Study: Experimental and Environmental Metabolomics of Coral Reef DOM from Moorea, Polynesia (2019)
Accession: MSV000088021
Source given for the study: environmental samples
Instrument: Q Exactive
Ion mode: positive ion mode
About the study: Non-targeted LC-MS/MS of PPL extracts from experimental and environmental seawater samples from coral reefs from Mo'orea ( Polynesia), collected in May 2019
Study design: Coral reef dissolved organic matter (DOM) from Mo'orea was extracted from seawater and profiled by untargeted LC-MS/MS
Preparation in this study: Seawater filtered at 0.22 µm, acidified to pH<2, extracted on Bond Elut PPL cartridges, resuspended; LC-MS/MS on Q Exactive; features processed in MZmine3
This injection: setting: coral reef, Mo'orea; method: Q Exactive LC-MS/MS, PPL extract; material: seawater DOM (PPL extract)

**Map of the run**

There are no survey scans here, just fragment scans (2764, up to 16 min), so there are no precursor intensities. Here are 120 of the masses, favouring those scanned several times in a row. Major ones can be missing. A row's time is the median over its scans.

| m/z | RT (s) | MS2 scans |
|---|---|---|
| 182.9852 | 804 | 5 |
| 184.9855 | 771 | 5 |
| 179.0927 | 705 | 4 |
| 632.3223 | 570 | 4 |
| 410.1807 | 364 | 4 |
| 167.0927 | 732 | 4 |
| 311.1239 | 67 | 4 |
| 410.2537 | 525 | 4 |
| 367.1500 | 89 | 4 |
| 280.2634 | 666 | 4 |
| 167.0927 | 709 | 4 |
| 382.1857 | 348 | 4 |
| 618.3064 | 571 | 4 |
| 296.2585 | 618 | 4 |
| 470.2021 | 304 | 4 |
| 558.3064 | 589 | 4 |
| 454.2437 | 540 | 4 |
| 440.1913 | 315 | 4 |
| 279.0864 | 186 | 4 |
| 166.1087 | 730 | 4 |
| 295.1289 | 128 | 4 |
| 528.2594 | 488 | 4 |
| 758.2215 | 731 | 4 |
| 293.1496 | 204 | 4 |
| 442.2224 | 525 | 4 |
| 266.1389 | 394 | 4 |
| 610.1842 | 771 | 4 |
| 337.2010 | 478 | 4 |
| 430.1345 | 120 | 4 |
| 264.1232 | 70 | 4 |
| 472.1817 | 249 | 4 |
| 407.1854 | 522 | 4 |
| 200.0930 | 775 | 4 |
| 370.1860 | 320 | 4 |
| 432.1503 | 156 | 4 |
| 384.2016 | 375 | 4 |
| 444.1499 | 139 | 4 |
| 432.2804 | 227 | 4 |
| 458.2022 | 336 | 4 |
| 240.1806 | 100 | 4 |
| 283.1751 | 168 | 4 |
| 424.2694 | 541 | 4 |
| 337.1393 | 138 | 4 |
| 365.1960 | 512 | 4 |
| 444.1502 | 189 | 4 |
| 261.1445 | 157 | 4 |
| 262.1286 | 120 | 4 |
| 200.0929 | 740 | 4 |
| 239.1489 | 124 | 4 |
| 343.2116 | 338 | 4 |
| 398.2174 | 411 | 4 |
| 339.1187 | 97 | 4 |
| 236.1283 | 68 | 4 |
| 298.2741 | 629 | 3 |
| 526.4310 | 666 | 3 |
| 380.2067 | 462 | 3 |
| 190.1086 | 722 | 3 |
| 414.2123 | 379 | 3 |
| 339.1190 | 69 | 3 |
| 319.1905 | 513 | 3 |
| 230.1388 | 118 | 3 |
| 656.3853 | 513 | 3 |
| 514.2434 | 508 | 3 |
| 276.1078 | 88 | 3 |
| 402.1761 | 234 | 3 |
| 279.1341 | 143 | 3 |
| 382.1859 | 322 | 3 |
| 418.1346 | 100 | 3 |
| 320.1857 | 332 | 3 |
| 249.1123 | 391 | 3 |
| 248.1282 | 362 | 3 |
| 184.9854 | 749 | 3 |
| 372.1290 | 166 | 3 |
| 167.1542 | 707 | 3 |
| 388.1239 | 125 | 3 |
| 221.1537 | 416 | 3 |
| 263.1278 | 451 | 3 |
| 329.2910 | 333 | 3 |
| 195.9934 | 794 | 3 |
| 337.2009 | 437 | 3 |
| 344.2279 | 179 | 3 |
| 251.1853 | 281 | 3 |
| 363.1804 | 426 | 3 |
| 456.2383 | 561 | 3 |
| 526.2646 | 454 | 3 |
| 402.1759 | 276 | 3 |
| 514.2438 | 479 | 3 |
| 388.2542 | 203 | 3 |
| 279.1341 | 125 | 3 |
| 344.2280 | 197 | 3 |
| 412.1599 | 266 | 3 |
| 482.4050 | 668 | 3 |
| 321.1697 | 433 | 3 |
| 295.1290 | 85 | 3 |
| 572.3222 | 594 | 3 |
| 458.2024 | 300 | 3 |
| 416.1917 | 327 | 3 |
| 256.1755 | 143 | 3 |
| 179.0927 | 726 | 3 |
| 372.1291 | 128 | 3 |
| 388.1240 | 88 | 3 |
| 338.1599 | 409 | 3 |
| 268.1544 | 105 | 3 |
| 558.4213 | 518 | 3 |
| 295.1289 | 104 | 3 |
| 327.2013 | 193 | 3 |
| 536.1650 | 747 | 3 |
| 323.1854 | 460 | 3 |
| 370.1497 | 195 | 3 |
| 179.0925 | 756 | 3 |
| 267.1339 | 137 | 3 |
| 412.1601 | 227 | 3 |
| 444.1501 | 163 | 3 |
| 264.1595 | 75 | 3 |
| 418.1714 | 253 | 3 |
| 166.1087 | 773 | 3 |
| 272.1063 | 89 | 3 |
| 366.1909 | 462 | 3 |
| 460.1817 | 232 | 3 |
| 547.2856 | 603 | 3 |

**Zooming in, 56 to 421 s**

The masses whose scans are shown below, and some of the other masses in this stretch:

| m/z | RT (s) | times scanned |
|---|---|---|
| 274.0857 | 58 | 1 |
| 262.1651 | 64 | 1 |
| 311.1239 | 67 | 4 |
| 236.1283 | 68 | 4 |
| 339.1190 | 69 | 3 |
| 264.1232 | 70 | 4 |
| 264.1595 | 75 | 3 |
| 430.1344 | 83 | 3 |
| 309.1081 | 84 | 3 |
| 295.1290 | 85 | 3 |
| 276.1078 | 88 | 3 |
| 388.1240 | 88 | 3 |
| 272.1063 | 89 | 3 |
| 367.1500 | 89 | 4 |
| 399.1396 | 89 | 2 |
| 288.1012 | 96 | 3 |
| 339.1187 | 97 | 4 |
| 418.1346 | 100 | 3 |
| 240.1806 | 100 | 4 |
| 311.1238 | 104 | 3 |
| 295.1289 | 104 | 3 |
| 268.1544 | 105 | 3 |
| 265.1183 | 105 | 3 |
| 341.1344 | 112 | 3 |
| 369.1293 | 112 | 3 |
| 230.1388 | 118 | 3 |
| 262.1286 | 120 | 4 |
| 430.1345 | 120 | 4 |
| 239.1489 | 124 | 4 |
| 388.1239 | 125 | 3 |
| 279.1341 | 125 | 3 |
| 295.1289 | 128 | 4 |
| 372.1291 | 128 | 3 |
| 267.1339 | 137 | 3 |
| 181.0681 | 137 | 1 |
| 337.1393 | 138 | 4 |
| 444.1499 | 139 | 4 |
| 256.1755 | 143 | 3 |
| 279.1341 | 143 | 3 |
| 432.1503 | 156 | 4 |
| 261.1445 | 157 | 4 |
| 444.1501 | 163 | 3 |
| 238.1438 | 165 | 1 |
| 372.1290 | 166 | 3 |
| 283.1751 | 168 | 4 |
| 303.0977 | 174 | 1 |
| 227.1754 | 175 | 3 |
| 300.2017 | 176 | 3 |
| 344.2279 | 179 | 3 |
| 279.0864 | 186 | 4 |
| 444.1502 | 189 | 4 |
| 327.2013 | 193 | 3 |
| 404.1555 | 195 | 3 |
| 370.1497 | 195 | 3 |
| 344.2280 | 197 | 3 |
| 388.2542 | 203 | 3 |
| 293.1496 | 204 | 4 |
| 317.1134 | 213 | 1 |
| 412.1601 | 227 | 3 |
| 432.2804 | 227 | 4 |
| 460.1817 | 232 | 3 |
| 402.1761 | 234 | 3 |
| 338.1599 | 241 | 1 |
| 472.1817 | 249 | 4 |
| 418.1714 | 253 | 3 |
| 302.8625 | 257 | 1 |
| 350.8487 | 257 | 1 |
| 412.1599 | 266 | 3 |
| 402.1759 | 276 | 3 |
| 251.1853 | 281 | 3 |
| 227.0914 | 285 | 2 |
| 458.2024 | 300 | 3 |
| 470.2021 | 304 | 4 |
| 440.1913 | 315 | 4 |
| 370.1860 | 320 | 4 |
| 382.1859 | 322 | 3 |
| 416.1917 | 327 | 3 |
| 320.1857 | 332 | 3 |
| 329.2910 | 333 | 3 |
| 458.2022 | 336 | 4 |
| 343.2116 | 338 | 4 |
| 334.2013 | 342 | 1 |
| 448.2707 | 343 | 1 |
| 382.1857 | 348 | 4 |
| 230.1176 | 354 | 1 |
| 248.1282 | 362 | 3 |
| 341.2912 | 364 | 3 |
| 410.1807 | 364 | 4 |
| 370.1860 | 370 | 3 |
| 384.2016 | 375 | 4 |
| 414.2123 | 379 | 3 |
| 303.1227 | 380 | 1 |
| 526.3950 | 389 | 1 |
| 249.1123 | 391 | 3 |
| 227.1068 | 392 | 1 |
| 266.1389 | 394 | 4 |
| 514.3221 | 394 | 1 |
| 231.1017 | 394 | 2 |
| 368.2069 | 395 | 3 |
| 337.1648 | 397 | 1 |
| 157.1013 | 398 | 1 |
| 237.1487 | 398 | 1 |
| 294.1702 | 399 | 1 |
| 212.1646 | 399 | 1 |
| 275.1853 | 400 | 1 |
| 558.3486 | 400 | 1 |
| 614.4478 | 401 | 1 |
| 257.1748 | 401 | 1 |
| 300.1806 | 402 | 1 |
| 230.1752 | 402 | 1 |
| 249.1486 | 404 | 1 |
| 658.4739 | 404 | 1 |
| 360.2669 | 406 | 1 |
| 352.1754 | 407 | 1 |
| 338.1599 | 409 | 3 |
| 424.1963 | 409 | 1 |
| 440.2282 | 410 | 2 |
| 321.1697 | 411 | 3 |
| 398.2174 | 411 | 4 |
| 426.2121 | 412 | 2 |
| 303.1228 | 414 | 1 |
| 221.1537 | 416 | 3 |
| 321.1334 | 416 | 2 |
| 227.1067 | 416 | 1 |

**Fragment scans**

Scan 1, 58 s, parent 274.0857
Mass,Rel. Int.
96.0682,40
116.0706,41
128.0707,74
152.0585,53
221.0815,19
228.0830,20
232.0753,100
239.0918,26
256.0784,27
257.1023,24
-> Best ion formula, uncertain: C10H16N3O4S+. (p = 0.54).
Annotated peaks:
m/z 232.0753 C8H14N3O3S+ loss of C2H2O
m/z 152.0585 C7H8N2O2+•
m/z 128.0707 C6H10NO2+ loss of C4H6N2O2S
m/z 116.0706 C5H10NO2+ loss of C5H6N2O2S

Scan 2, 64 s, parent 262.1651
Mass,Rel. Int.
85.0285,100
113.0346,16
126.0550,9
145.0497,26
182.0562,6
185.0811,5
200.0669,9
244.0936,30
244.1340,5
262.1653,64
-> Lipid: CAR 5:0;O (C12H23NO5, [M+H]+). Only the carbons, unsaturation and extra oxygens of the chain are known.
Annotated peaks:
m/z 262.1653 precursor
m/z 185.0811 C9H13O4+
m/z 145.0497 C6H9O4+ loss of C6H15NO
m/z 126.0550 C6H8NO2+
m/z 85.0285 C4H5O2+ loss of C8H19NO3

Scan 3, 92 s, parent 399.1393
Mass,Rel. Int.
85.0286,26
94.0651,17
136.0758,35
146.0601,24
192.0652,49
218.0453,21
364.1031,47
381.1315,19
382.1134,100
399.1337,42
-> Ion C17H23N2O9+, likely [M+H]+ of C17H22N2O9; structure open. (p = 0.97). Likely class: Organooxygen compounds.
Annotated peaks:
m/z 382.1134 C17H20NO9+ loss of NH3
m/z 364.1031 C17H18NO8+ loss of H2O + NH3
m/z 218.0453 C11H8NO4+ loss of C6H15NO5
m/z 192.0652 C10H10NO3+
m/z 146.0601 C9H8NO+
m/z 136.0758 C8H10NO+
m/z 94.0651 C6H8N+
m/z 85.0286 C4H5O2+

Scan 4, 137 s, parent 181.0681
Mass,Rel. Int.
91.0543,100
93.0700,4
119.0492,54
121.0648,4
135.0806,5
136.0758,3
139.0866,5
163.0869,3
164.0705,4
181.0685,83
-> Ion C10H13OS+, likely [M]+ of C10H13OS; structure open. (p = 0.95).
Annotated peaks:
m/z 181.0685 precursor
m/z 135.0806 C9H11O+ loss of CH2S
m/z 119.0492 C8H7O+ loss of C2H6S
m/z 91.0543 C7H7+ loss of C3H6OS
Structure candidates for C10H13OS [M]+, most likely first:
dimethyl(phenacyl)sulfanium, C[S+](C)CC(=O)c1ccccc1 0.42
none of these 0.58

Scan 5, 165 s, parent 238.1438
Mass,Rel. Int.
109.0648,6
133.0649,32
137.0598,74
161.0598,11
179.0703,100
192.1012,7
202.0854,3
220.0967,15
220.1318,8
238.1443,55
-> Composition C13H20NO3+; not identified further. (p = 1.00). Likely class: Carboxylic acids and derivatives.
Annotated peaks:
m/z 238.1443 precursor
m/z 192.1012 C11H14NO2+ loss of C2H6O
m/z 179.0703 C10H11O3+ loss of C3H9N
m/z 161.0598 C10H9O2+
m/z 137.0598 C8H9O2+ loss of C5H11NO
m/z 133.0649 C9H9O+ loss of C4H11NO2
m/z 109.0648 C7H9O+ loss of C6H11NO2

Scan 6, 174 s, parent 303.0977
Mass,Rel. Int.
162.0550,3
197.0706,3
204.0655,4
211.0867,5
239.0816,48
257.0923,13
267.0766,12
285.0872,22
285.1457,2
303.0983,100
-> Composition C15H15N2O5+; not identified further. (p = 1.00).
Annotated peaks:
m/z 303.0983 precursor
m/z 285.0872 C15H13N2O4+ loss of H2O
m/z 267.0766 C15H11N2O3+ loss of 2 H2O
m/z 257.0923 C14H13N2O3+ loss of CH2O2
m/z 239.0816 C14H11N2O2+ loss of CH2O2 + H2O
m/z 211.0867 C13H11N2O+ loss of C2H4O4
m/z 204.0655 C11H10NO3+ loss of C4H5NO2
m/z 197.0706 C12H9N2O+ loss of C3H6O4
m/z 162.0550 C9H8NO2+ loss of C6H7NO3

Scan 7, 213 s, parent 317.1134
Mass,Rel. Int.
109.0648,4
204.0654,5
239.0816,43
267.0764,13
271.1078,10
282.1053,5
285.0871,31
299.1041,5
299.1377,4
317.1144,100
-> Ion C16H17N2O5+, likely [M+H]+ of C16H16N2O5; structure open. (p = 0.85).
Annotated peaks:
m/z 317.1144 precursor
m/z 285.0871 C15H13N2O4+ loss of CH4O
m/z 271.1078 C15H15N2O3+ loss of CH2O2
m/z 267.0764 C15H11N2O3+
m/z 239.0816 C14H11N2O2+ loss of C2H6O3
m/z 204.0654 C11H10NO3+ loss of C5H7NO2
m/z 109.0648 C7H9O+

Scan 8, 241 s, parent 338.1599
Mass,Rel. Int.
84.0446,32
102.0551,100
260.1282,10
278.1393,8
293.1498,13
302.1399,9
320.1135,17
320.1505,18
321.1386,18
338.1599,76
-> Ion C17H24NO6+, likely [M+H]+ of C17H23NO6; structure open. (p = 0.71).
Annotated peaks:
m/z 338.1599 precursor
m/z 320.1505 C17H22NO5+ loss of H2O
m/z 302.1399 C17H20NO4+ loss of 2 H2O
m/z 278.1393 C15H20NO4+ loss of C2H4O2
m/z 260.1282 C15H18NO3+ loss of C2H6O3
m/z 102.0551 C4H8NO2+
m/z 84.0446 C4H6NO+

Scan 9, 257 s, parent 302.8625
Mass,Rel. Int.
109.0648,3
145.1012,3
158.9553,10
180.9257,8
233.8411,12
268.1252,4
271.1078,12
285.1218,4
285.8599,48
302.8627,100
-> No formula scored well. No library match.

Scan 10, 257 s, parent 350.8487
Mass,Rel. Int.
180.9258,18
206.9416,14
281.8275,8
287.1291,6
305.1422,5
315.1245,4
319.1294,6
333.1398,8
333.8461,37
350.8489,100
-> No formula scored well. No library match.

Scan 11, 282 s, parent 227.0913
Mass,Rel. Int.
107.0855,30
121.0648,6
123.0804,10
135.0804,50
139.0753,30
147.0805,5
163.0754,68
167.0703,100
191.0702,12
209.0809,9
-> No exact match. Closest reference: Hydroxyphenyllactic acid, O=C(O)C(O)Cc1ccc(O)cc1 ([M+H]+ 183.0652), shifted by +44.0262 (+C2H4O). Formula C11H14O5, [M+H]+. Treat the relationship as a lead only.
Annotated peaks:
m/z 209.0809 C11H13O4+ loss of H2O
m/z 191.0702 C11H11O3+ loss of 2 H2O
m/z 167.0703 C9H11O3+ loss of C2H4O2
m/z 163.0754 C10H11O2+ loss of CH2O2 + H2O
m/z 139.0753 C8H11O2+ loss of C3H4O3
m/z 135.0804 C9H11O+ loss of C2H4O4
m/z 123.0804 C8H11O+ loss of C3H4O4

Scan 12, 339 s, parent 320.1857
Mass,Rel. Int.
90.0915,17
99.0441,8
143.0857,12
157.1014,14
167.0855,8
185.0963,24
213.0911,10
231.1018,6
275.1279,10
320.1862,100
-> Composition C18H26NO4+; not identified further. (p = 0.99).
Annotated peaks:
m/z 320.1862 precursor
m/z 275.1279 C16H19O4+ loss of C2H7N
m/z 231.1018 C14H15O3+ loss of C4H11NO
m/z 185.0963 C13H13O+ loss of C5H13NO3
m/z 167.0855 C13H11+
m/z 157.1014 C12H13+ loss of C6H13NO4
m/z 143.0857 C11H11+ loss of C7H15NO4
m/z 99.0441 C5H7O2+
m/z 90.0915 C4H12NO+

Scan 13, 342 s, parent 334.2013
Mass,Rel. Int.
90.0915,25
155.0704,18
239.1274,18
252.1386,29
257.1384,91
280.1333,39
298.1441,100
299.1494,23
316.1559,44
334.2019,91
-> Best ion formula, uncertain: C19H28NO4+.

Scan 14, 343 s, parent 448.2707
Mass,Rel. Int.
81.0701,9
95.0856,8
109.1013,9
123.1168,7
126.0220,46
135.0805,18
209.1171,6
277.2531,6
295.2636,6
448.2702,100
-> Small ions: 135.0805 C9H11O+, 123.1168 C9H15+, 109.1013 C8H13+, 95.0856 C7H11+, 81.0701 C6H9+. No formula scored well. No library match.

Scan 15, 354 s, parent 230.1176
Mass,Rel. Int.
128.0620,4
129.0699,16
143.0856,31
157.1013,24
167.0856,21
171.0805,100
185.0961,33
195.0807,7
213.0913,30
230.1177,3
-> Composition C14H16NO2+; not identified further. (p = 0.99).
Annotated peaks:
m/z 230.1177 precursor
m/z 213.0913 C14H13O2+ loss of NH3
m/z 195.0807 C14H11O+ loss of H2O + NH3
m/z 185.0961 C13H13O+ loss of CH3NO
m/z 171.0805 C12H11O+ loss of C2H5NO
m/z 167.0856 C13H11+ loss of CH5NO2
m/z 157.1013 C12H13+ loss of C2H3NO2
m/z 143.0856 C11H11+ loss of C3H5NO2
m/z 129.0699 C10H9+ loss of C4H7NO2

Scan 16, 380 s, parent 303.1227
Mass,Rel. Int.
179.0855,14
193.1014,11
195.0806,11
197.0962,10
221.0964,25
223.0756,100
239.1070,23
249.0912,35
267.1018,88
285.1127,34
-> Composition C17H19O5+; not identified further. (p = 1.00).
Annotated peaks:
m/z 285.1127 C17H17O4+ loss of H2O
m/z 267.1018 C17H15O3+ loss of 2 H2O
m/z 249.0912 C17H13O2+ loss of 3 H2O
m/z 239.1070 C16H15O2+ loss of CH2O2 + H2O
m/z 223.0756 C15H11O2+
m/z 221.0964 C16H13O+
m/z 197.0962 C14H13O+ loss of C3H6O4
m/z 195.0806 C14H11O+ loss of C3H8O4
m/z 193.1014 C15H13+ loss of C2H6O5
m/z 179.0855 C14H11+ loss of C3H8O5

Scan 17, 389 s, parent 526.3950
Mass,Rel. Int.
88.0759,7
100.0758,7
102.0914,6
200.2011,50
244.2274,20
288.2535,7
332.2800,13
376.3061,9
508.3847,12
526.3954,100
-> Ion C26H56NO9+, likely [M+H]+ of C26H55NO9; structure open. (p = 0.72).
Annotated peaks:
m/z 526.3954 precursor
m/z 508.3847 C26H54NO8+ loss of H2O
m/z 376.3061 C20H42NO5+ loss of C6H14O4
m/z 332.2800 C18H38NO4+ loss of C8H18O5
m/z 288.2535 C16H34NO3+
m/z 244.2274 C14H30NO2+
m/z 200.2011 C12H26NO+
m/z 102.0914 C5H12NO+
m/z 100.0758 C5H10NO+
m/z 88.0759 C4H10NO+

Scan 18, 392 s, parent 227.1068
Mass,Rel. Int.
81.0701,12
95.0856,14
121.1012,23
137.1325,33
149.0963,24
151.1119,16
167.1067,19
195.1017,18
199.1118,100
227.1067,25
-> Composition C15H15O2+; not identified further.

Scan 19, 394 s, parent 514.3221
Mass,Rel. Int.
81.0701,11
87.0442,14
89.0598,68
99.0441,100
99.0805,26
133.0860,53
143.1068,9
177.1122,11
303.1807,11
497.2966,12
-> Ion C23H48NO11+, likely [M+NH4]+ of C23H44O11; structure open. (p = 0.96).
Annotated peaks:
m/z 497.2966 C23H45O11+ loss of NH3
m/z 177.1122 C8H17O4+
m/z 143.1068 C8H15O2+
m/z 133.0860 C6H13O3+
m/z 99.0805 C6H11O+
m/z 99.0441 C5H7O2+
m/z 89.0598 C4H9O2+
m/z 87.0442 C4H7O2+
m/z 81.0701 C6H9+

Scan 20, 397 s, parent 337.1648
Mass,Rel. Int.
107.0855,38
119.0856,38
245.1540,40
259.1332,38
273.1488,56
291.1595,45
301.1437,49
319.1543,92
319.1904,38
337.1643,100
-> Composition C18H25O6+; not identified further. (p = 1.00).
Annotated peaks:
m/z 337.1643 precursor
m/z 319.1543 C18H23O5+ loss of H2O
m/z 301.1437 C18H21O4+ loss of 2 H2O
m/z 291.1595 C17H23O4+ loss of CH2O2
m/z 273.1488 C17H21O3+ loss of CH2O2 + H2O
m/z 259.1332 C16H19O3+ loss of C2H6O3
m/z 245.1540 C16H21O2+ loss of C2H4O4
m/z 119.0856 C9H11+
m/z 107.0855 C8H11+

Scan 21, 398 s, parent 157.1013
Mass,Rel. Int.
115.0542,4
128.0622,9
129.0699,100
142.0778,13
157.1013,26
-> Composition C12H13+; not identified further. (p = 1.00).
Annotated peaks:
m/z 157.1013 precursor
m/z 142.0778 C11H10+•
m/z 129.0699 C10H9+ loss of C2H4

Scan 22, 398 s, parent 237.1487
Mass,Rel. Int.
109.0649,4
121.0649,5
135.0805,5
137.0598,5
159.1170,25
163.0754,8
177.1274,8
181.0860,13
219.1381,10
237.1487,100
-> Ion C14H21O3+, likely [M+H]+ of C14H20O3; structure open. (p = 0.90).
Annotated peaks:
m/z 237.1487 precursor
m/z 219.1381 C14H19O2+ loss of H2O
m/z 181.0860 C10H13O3+ loss of C4H8
m/z 177.1274 C12H17O+ loss of C2H4O2
m/z 163.0754 C10H11O2+ loss of C4H10O
m/z 159.1170 C12H15+ loss of C2H6O3
m/z 137.0598 C8H9O2+ loss of C6H12O
m/z 135.0805 C9H11O+ loss of C5H10O2
m/z 121.0649 C8H9O+ loss of C6H12O2
m/z 109.0649 C7H9O+ loss of C7H12O2

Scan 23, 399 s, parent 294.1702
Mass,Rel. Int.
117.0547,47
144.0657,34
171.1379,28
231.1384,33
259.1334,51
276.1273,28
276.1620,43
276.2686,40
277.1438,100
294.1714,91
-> Composition C16H24NO4+; not identified further. (p = 0.98).
Annotated peaks:
m/z 294.1714 precursor
m/z 277.1438 C16H21O4+ loss of NH3
m/z 259.1334 C16H19O3+ loss of H2O + NH3
m/z 231.1384 C15H19O2+ loss of CH5NO2
m/z 171.1379 C10H19O2+ loss of C6H5NO2
m/z 117.0547 C5H9O3+ loss of C11H15NO

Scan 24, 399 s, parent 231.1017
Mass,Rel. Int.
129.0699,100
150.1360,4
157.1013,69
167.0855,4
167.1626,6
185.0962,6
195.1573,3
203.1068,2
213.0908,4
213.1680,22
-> Composition C14H15O3+; not identified further. (p = 1.00).
Annotated peaks:
m/z 213.0908 C14H13O2+ loss of H2O
m/z 185.0962 C13H13O+ loss of CH2O2
m/z 167.0855 C13H11+ loss of CH2O2 + H2O
m/z 157.1013 C12H13+ loss of C2H2O3
m/z 129.0699 C10H9+ loss of C4H6O3

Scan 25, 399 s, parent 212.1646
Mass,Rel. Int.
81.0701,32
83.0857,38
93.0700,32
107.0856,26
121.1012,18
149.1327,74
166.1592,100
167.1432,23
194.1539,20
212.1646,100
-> Composition C12H22NO2+; not identified further. (p = 1.00).
Annotated peaks:
m/z 212.1646 precursor
m/z 194.1539 C12H20NO+ loss of H2O
m/z 167.1432 C11H19O+ loss of CH3NO
m/z 166.1592 C11H20N+ loss of CH2O2
m/z 149.1327 C11H17+ loss of CH5NO2
m/z 121.1012 C9H13+ loss of C3H9NO2
m/z 107.0856 C8H11+ loss of C4H11NO2
m/z 93.0700 C7H9+ loss of C5H13NO2
m/z 83.0857 C6H11+ loss of C6H11NO2
m/z 81.0701 C6H9+ loss of C6H13NO2

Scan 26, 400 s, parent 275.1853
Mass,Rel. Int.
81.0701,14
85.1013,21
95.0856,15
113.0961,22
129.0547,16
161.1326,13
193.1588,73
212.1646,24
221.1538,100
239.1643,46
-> Ion C14H27O5+, likely [M+H]+ of C14H26O5; structure open. (p = 0.99).
Annotated peaks:
m/z 239.1643 C14H23O3+ loss of 2 H2O
m/z 221.1538 C14H21O2+ loss of 3 H2O
m/z 193.1588 C13H21O+
m/z 161.1326 C12H17+
m/z 129.0547 C6H9O3+ loss of C8H18O2
m/z 113.0961 C7H13O+ loss of C7H14O4
m/z 95.0856 C7H11+ loss of C7H16O5
m/z 85.1013 C6H13+ loss of C8H14O5
m/z 81.0701 C6H9+ loss of C8H18O5

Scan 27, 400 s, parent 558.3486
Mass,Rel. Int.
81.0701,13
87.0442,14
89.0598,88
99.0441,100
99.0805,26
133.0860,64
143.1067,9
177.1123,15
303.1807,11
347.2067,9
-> Ion C25H52NO12+, likely [M+NH4]+ of C25H48O12; structure open. (p = 0.99).
Annotated peaks:
m/z 303.1807 C15H27O6+
m/z 177.1123 C8H17O4+
m/z 143.1067 C8H15O2+
m/z 133.0860 C6H13O3+
m/z 99.0805 C6H11O+
m/z 99.0441 C5H7O2+
m/z 89.0598 C4H9O2+
m/z 87.0442 C4H7O2+
m/z 81.0701 C6H9+

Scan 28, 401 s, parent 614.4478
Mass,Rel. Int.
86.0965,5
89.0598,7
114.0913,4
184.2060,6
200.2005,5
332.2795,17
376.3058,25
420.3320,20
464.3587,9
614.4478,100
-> Best ion formula, uncertain: C30H64NO11+. (p = 0.68).
Annotated peaks:
m/z 614.4478 precursor
m/z 464.3587 C24H50NO7+ loss of C6H14O4
m/z 420.3320 C22H46NO6+ loss of C8H18O5
m/z 376.3058 C20H42NO5+
m/z 332.2795 C18H38NO4+
m/z 200.2005 C12H26NO+
m/z 184.2060 C12H26N+
m/z 114.0913 C6H12NO+
m/z 89.0598 C4H9O2+
m/z 86.0965 C5H12N+

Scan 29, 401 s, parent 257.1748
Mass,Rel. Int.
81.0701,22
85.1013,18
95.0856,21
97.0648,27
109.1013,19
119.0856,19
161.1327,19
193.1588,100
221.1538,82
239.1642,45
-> Appears at about the same time as scan 26, and the two masses fit one molecule, C14H26O5, as [M+H]+ there and [M+H-H2O]+ here. That would make the ion C14H25O4+.
Annotated peaks:
m/z 239.1642 C14H23O3+ loss of H2O
m/z 221.1538 C14H21O2+ loss of 2 H2O
m/z 193.1588 C13H21O+ loss of CH2O2 + H2O
m/z 161.1327 C12H17+
m/z 119.0856 C9H11+
m/z 109.1013 C8H13+ loss of C6H12O4
m/z 97.0648 C6H9O+ loss of C8H16O3
m/z 95.0856 C7H11+ loss of C7H14O4
m/z 85.1013 C6H13+ loss of C8H12O4
m/z 81.0701 C6H9+ loss of C8H16O4

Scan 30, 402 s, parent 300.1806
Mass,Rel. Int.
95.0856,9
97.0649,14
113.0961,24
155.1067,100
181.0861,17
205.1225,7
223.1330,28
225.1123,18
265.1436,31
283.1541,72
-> Ion C15H26NO5+, likely [M+NH4]+ of C15H22O5; structure open. (p = 0.99).
Annotated peaks:
m/z 283.1541 C15H23O5+ loss of NH3
m/z 265.1436 C15H21O4+ loss of H2O + NH3
m/z 225.1123 C12H17O4+ loss of C3H9NO
m/z 223.1330 C13H19O3+ loss of C2H7NO2
m/z 205.1225 C13H17O2+
m/z 181.0861 C10H13O3+ loss of C5H13NO2
m/z 155.1067 C9H15O2+ loss of C6H11NO3
m/z 113.0961 C7H13O+ loss of C8H13NO4
m/z 97.0649 C6H9O+
m/z 95.0856 C7H11+

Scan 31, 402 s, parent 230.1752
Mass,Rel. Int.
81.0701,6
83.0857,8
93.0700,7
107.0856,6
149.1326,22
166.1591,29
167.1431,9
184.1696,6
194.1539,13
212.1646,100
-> Ion C12H24NO3+, likely [M+H]+ of C12H23NO3; structure open. (p = 0.98). Likely class: Fatty Acyls.
Annotated peaks:
m/z 212.1646 C12H22NO2+ loss of H2O
m/z 194.1539 C12H20NO+ loss of 2 H2O
m/z 184.1696 C11H22NO+ loss of CH2O2
m/z 167.1431 C11H19O+ loss of CH5NO2
m/z 166.1591 C11H20N+ loss of CH2O2 + H2O
m/z 149.1326 C11H17+
m/z 107.0856 C8H11+
m/z 93.0700 C7H9+
m/z 83.0857 C6H11+ loss of C6H13NO3
m/z 81.0701 C6H9+ loss of C6H15NO3
Structure candidates for C12H23NO3 [M+H]+, most likely first:
12-amino-12-oxododecanoic acid, NC(=O)CCCCCCCCCCC(=O)O (in silico) 0.21
none of these 0.79

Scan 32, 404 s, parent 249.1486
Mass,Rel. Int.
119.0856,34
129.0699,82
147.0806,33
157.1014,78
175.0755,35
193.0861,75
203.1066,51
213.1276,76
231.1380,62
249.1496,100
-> Ion C15H21O3+, likely [M+H]+ of C15H20O3; structure open. (p = 0.87).
Annotated peaks:
m/z 249.1496 precursor
m/z 231.1380 C15H19O2+ loss of H2O
m/z 213.1276 C15H17O+ loss of 2 H2O
m/z 203.1066 C13H15O2+ loss of C2H6O
m/z 193.0861 C11H13O3+ loss of C4H8
m/z 175.0755 C11H11O2+ loss of C4H10O
m/z 157.1014 C12H13+ loss of C3H8O3
m/z 147.0806 C10H11O+ loss of C5H10O2
m/z 129.0699 C10H9+ loss of C5H12O3
m/z 119.0856 C9H11+ loss of C6H10O3

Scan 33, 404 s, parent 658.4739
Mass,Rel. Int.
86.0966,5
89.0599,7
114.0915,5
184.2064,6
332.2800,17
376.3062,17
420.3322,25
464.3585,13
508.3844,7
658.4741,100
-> Best ion formula, uncertain: C32H68NO12+. (p = 0.68).
Annotated peaks:
m/z 658.4741 precursor
m/z 508.3844 C26H54NO8+ loss of C6H14O4
m/z 464.3585 C24H50NO7+ loss of C8H18O5
m/z 420.3322 C22H46NO6+
m/z 376.3062 C20H42NO5+
m/z 332.2800 C18H38NO4+
m/z 184.2064 C12H26N+
m/z 114.0915 C6H12NO+
m/z 89.0599 C4H9O2+
m/z 86.0966 C5H12N+
Structure candidates for C32H67NO12 [M+H]+, most likely first:
CCCCCCCCN(CCOCCOCCOCCOCCOCCO)CCOCCOCCOCCOCCOCCO (in silico) 0.16
none of these 0.84

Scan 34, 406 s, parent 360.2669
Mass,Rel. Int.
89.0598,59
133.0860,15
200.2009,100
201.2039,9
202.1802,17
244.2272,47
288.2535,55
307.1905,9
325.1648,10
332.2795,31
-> Small ions: 133.0860 C6H13O3+, 89.0598 C4H9O2+. Possible markers: 89.0598 (polyethylene glycol unit). No formula scored well. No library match.

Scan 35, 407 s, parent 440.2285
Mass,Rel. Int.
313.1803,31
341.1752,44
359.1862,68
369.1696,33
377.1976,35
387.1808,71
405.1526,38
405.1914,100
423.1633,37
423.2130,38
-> Ion C22H34NO8+, likely [M+NH4]+ of C22H30O8; structure open. (p = 0.97).
Annotated peaks:
m/z 405.1914 C22H29O7+ loss of H2O + NH3
m/z 387.1808 C22H27O6+ loss of 2 H2O + NH3
m/z 369.1696 C22H25O5+
m/z 359.1862 C21H27O5+
m/z 341.1752 C21H25O4+
m/z 313.1803 C20H25O3+

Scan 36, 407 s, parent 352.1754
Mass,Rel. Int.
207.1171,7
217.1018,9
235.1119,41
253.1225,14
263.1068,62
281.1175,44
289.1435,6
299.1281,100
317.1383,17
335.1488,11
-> Ion C18H26NO6+, likely [M+NH4]+ of C18H22O6; structure open. (p = 0.91).
Annotated peaks:
m/z 335.1488 C18H23O6+ loss of NH3
m/z 317.1383 C18H21O5+ loss of H2O + NH3
m/z 299.1281 C18H19O4+ loss of 2 H2O + NH3
m/z 289.1435 C17H21O4+ loss of CH5NO2
m/z 281.1175 C18H17O3+
m/z 263.1068 C18H15O2+
m/z 253.1225 C17H17O2+
m/z 235.1119 C17H15O+
m/z 217.1018 C17H13+
m/z 207.1171 C16H15+

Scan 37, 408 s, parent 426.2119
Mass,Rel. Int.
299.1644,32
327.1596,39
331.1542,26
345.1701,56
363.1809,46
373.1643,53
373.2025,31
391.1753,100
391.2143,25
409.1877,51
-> Ion C21H32NO8+, likely [M+NH4]+ of C21H28O8; structure open. (p = 0.98).
Annotated peaks:
m/z 391.1753 C21H27O7+ loss of H2O + NH3
m/z 373.1643 C21H25O6+ loss of 2 H2O + NH3
m/z 363.1809 C20H27O6+ loss of CH5NO2
m/z 345.1701 C20H25O5+
m/z 331.1542 C19H23O5+
m/z 327.1596 C20H23O4+
m/z 299.1644 C19H23O3+

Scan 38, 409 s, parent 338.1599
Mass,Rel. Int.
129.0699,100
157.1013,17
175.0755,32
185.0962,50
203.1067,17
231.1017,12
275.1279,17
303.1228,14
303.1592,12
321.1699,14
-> Ion C17H24NO6+, likely [M+NH4]+ of C17H20O6; structure open. (p = 0.96).
Annotated peaks:
m/z 303.1228 C17H19O5+ loss of H2O + NH3
m/z 275.1279 C16H19O4+ loss of CH5NO2
m/z 231.1017 C14H15O3+ loss of C3H9NO3
m/z 203.1067 C13H15O2+ loss of C4H9NO4
m/z 185.0962 C13H13O+ loss of C4H11NO5
m/z 175.0755 C11H11O2+ loss of C6H13NO4
m/z 157.1013 C12H13+ loss of C5H11NO6
m/z 129.0699 C10H9+

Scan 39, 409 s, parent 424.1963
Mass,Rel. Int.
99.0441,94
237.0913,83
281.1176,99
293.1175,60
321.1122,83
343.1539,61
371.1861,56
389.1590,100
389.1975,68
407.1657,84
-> Ion C21H30NO8+, likely [M+NH4]+ of C21H26O8; structure open. (p = 0.95).
Annotated peaks:
m/z 389.1590 C21H25O7+ loss of H2O + NH3
m/z 343.1539 C20H23O5+
m/z 321.1122 C20H17O4+
m/z 293.1175 C19H17O3+
m/z 281.1176 C18H17O3+
m/z 99.0441 C5H7O2+

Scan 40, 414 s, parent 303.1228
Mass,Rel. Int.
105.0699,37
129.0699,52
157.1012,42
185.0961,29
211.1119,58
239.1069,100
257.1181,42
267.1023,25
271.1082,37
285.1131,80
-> Composition C17H19O5+; not identified further. (p = 0.99).
Annotated peaks:
m/z 285.1131 C17H17O4+ loss of H2O
m/z 267.1023 C17H15O3+ loss of 2 H2O
m/z 257.1181 C16H17O3+ loss of CH2O2
m/z 239.1069 C16H15O2+ loss of CH2O2 + H2O
m/z 211.1119 C15H15O+ loss of C2H4O4
m/z 185.0961 C13H13O+ loss of C4H6O4
m/z 157.1012 C12H13+ loss of C5H6O5
m/z 129.0699 C10H9+ loss of C7H10O5
m/z 105.0699 C8H9+ loss of C9H10O5

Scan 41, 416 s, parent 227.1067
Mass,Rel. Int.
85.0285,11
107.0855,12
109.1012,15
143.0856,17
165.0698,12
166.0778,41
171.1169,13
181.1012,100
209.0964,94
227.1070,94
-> Composition C15H15O2+; not identified further. (p = 1.00).
Annotated peaks:
m/z 227.1070 precursor
m/z 209.0964 C15H13O+ loss of H2O
m/z 181.1012 C14H13+ loss of CH2O2
m/z 171.1169 C13H15+ loss of C2O2
m/z 166.0778 C13H10+•
m/z 165.0698 C13H9+ loss of C2H6O2
m/z 143.0856 C11H11+ loss of C4H4O2
m/z 107.0855 C8H11+ loss of C7H4O2
m/z 85.0285 C4H5O2+ loss of C11H10

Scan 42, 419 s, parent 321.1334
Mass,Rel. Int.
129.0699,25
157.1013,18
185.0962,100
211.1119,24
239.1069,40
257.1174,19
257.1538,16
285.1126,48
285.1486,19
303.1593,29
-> Composition C17H21O6+; not identified further. (p = 1.00).
Annotated peaks:
m/z 285.1126 C17H17O4+ loss of 2 H2O
m/z 257.1174 C16H17O3+ loss of CH2O2 + H2O
m/z 239.1069 C16H15O2+
m/z 211.1119 C15H15O+ loss of C2H6O5
m/z 185.0962 C13H13O+ loss of C4H8O5
m/z 157.1013 C12H13+ loss of C5H8O6
m/z 129.0699 C10H9+ loss of C7H12O6

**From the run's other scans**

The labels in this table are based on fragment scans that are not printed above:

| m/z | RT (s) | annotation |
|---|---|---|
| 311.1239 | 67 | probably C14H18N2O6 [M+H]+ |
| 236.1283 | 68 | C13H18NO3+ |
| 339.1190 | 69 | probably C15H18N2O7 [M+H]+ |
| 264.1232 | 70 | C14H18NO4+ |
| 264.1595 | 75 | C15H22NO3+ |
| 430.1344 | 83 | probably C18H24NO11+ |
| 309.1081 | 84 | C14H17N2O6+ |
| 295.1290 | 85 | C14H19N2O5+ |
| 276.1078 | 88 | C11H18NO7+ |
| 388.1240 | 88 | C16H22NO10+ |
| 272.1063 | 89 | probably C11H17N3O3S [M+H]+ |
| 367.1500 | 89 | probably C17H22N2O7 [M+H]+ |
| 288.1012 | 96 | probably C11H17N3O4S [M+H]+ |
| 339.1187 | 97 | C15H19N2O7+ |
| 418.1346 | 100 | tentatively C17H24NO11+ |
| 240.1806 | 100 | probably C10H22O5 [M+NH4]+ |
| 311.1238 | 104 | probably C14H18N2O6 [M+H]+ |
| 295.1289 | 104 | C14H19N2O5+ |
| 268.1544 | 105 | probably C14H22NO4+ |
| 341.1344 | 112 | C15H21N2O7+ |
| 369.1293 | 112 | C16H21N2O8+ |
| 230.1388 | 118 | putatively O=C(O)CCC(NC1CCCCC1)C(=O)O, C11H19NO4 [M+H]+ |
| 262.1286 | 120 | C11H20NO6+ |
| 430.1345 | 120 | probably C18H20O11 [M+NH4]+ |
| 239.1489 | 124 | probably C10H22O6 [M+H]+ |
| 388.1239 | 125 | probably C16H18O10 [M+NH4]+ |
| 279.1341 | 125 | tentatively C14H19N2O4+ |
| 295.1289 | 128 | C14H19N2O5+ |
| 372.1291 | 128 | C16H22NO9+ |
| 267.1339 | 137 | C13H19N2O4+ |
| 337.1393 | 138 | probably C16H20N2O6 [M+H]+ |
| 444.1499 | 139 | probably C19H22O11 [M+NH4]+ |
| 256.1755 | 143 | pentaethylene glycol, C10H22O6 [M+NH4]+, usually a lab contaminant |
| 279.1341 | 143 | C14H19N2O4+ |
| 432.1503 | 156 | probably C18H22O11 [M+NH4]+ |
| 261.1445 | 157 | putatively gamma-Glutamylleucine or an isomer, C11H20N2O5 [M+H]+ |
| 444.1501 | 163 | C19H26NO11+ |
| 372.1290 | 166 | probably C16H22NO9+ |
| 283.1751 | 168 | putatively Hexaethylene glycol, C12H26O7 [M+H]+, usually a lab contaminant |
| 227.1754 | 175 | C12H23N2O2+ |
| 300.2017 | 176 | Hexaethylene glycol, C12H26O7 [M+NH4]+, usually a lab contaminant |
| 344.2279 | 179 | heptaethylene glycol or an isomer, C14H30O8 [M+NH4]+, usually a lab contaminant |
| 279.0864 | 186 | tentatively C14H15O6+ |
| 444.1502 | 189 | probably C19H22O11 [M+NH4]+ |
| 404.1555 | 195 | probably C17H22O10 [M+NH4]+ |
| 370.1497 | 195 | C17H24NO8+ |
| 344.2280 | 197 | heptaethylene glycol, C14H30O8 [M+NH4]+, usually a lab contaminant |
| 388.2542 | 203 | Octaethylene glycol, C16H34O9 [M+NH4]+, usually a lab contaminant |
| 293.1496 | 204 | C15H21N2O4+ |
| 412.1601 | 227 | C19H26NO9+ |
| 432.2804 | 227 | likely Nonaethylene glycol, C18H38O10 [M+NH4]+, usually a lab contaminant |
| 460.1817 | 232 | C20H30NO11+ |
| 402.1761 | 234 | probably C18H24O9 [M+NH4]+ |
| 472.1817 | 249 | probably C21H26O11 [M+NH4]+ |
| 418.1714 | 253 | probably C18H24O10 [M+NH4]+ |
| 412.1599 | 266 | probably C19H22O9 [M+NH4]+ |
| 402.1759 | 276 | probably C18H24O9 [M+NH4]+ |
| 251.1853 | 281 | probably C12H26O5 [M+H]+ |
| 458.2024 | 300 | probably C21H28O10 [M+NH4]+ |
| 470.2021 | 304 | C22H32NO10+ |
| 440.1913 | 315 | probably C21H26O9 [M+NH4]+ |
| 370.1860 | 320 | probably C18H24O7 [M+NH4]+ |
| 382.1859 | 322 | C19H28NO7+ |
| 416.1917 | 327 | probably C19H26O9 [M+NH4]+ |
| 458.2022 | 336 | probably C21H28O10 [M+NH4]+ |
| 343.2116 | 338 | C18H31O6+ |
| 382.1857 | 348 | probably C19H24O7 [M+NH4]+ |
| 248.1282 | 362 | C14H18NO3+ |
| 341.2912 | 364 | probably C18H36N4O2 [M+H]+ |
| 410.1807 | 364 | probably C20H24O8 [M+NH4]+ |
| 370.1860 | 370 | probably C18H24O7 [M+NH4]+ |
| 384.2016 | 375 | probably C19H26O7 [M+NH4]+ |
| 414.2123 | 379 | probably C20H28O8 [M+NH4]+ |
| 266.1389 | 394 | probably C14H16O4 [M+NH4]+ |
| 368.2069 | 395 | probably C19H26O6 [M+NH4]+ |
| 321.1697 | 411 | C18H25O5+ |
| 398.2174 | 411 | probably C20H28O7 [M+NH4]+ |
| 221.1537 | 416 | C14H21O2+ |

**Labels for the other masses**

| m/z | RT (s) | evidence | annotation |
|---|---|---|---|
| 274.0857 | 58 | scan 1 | tentatively C10H16N3O4S+ |
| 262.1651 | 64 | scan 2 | CAR 5:0;O, C12H23NO5 [M+H]+ |
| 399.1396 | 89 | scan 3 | probably C17H22N2O9 [M+H]+ |
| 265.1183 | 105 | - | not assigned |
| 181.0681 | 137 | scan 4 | probably C10H13OS [M]+ |
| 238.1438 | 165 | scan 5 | C13H20NO3+ |
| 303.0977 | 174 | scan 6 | C15H15N2O5+ |
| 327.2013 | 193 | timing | probably [M+H]+ of the molecule that gives 344.2280 (heptaethylene glycol), usually a lab contaminant |
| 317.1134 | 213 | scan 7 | probably C16H16N2O5 [M+H]+ |
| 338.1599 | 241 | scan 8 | probably C17H23NO6 [M+H]+ |
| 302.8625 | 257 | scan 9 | not assigned |
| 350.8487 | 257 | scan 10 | not assigned |
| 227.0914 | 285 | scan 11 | probably C11H14O5 [M+H]+ |
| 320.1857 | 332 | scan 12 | C18H26NO4+ |
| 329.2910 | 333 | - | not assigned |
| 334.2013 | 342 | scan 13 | tentatively C19H28NO4+ |
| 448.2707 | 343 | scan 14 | not assigned |
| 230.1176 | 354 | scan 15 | C14H16NO2+ |
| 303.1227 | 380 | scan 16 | C17H19O5+ |
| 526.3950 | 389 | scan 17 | probably C26H55NO9 [M+H]+ |
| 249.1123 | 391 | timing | probably [M+H]+ of the molecule that gives 266.1389 (C14H16O4) |
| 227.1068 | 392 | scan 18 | probably C15H15O2+ |
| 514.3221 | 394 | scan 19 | probably C23H44O11 [M+NH4]+, in a PEG-type series, so probably a contaminant |
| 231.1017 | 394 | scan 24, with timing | probably [M+H-H2O]+ of the molecule that gives 266.1389 (C14H16O4) |
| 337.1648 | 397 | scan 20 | C18H25O6+ |
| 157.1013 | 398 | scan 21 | C12H13+ |
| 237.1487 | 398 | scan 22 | probably C14H20O3 [M+H]+ |
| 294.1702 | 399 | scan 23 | C16H24NO4+ |
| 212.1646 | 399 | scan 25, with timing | probably [M+H-H2O]+ of the molecule that gives 230.1752 (C12H23NO3) |
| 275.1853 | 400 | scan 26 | probably C14H26O5 [M+H]+ |
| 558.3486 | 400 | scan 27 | probably C25H48O12 [M+NH4]+, in a PEG-type series, so probably a contaminant |
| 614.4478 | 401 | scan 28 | tentatively C30H64NO11+ |
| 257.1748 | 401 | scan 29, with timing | probably [M+H-H2O]+ of the molecule that gives 275.1853 (C14H26O5) |
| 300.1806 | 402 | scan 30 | probably C15H22O5 [M+NH4]+ |
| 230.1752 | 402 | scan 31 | probably C12H23NO3 [M+H]+ |
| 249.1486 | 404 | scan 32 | probably C15H20O3 [M+H]+ |
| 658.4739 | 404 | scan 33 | tentatively C32H68NO12+ |
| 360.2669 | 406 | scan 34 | not assigned |
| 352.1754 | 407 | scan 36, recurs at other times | probably C18H22O6 [M+NH4]+ (perhaps background, or a peak's tail) |
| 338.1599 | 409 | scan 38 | probably C17H20O6 [M+NH4]+ |
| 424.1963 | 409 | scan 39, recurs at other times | probably C21H26O8 [M+NH4]+ (perhaps background, or a peak's tail) |
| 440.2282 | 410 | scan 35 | probably C22H30O8 [M+NH4]+ |
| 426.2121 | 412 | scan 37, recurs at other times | probably C21H28O8 [M+NH4]+ (perhaps background, or a peak's tail) |
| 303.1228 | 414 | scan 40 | C17H19O5+ |
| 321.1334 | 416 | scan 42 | C17H21O6+ |
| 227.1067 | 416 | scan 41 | C15H15O2+ |

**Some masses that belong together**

- At 197 s, 2 masses probably come from one molecule, heptaethylene glycol (C14H30O8), usually a lab contaminant: 344.2280 [M+NH4]+ and 327.2013 [M+H]+.
- At 394 s, 3 masses probably come from one molecule, C14H16O4: 266.1389 [M+NH4]+, 249.1123 [M+H]+ and 231.1017 [M+H-H2O]+.
- At 400 s, 2 masses probably come from one molecule, C14H26O5: 275.1853 [M+H]+ and 257.1748 [M+H-H2O]+.
- At 402 s, 2 masses probably come from one molecule, C12H23NO3: 230.1752 [M+H]+ and 212.1646 [M+H-H2O]+.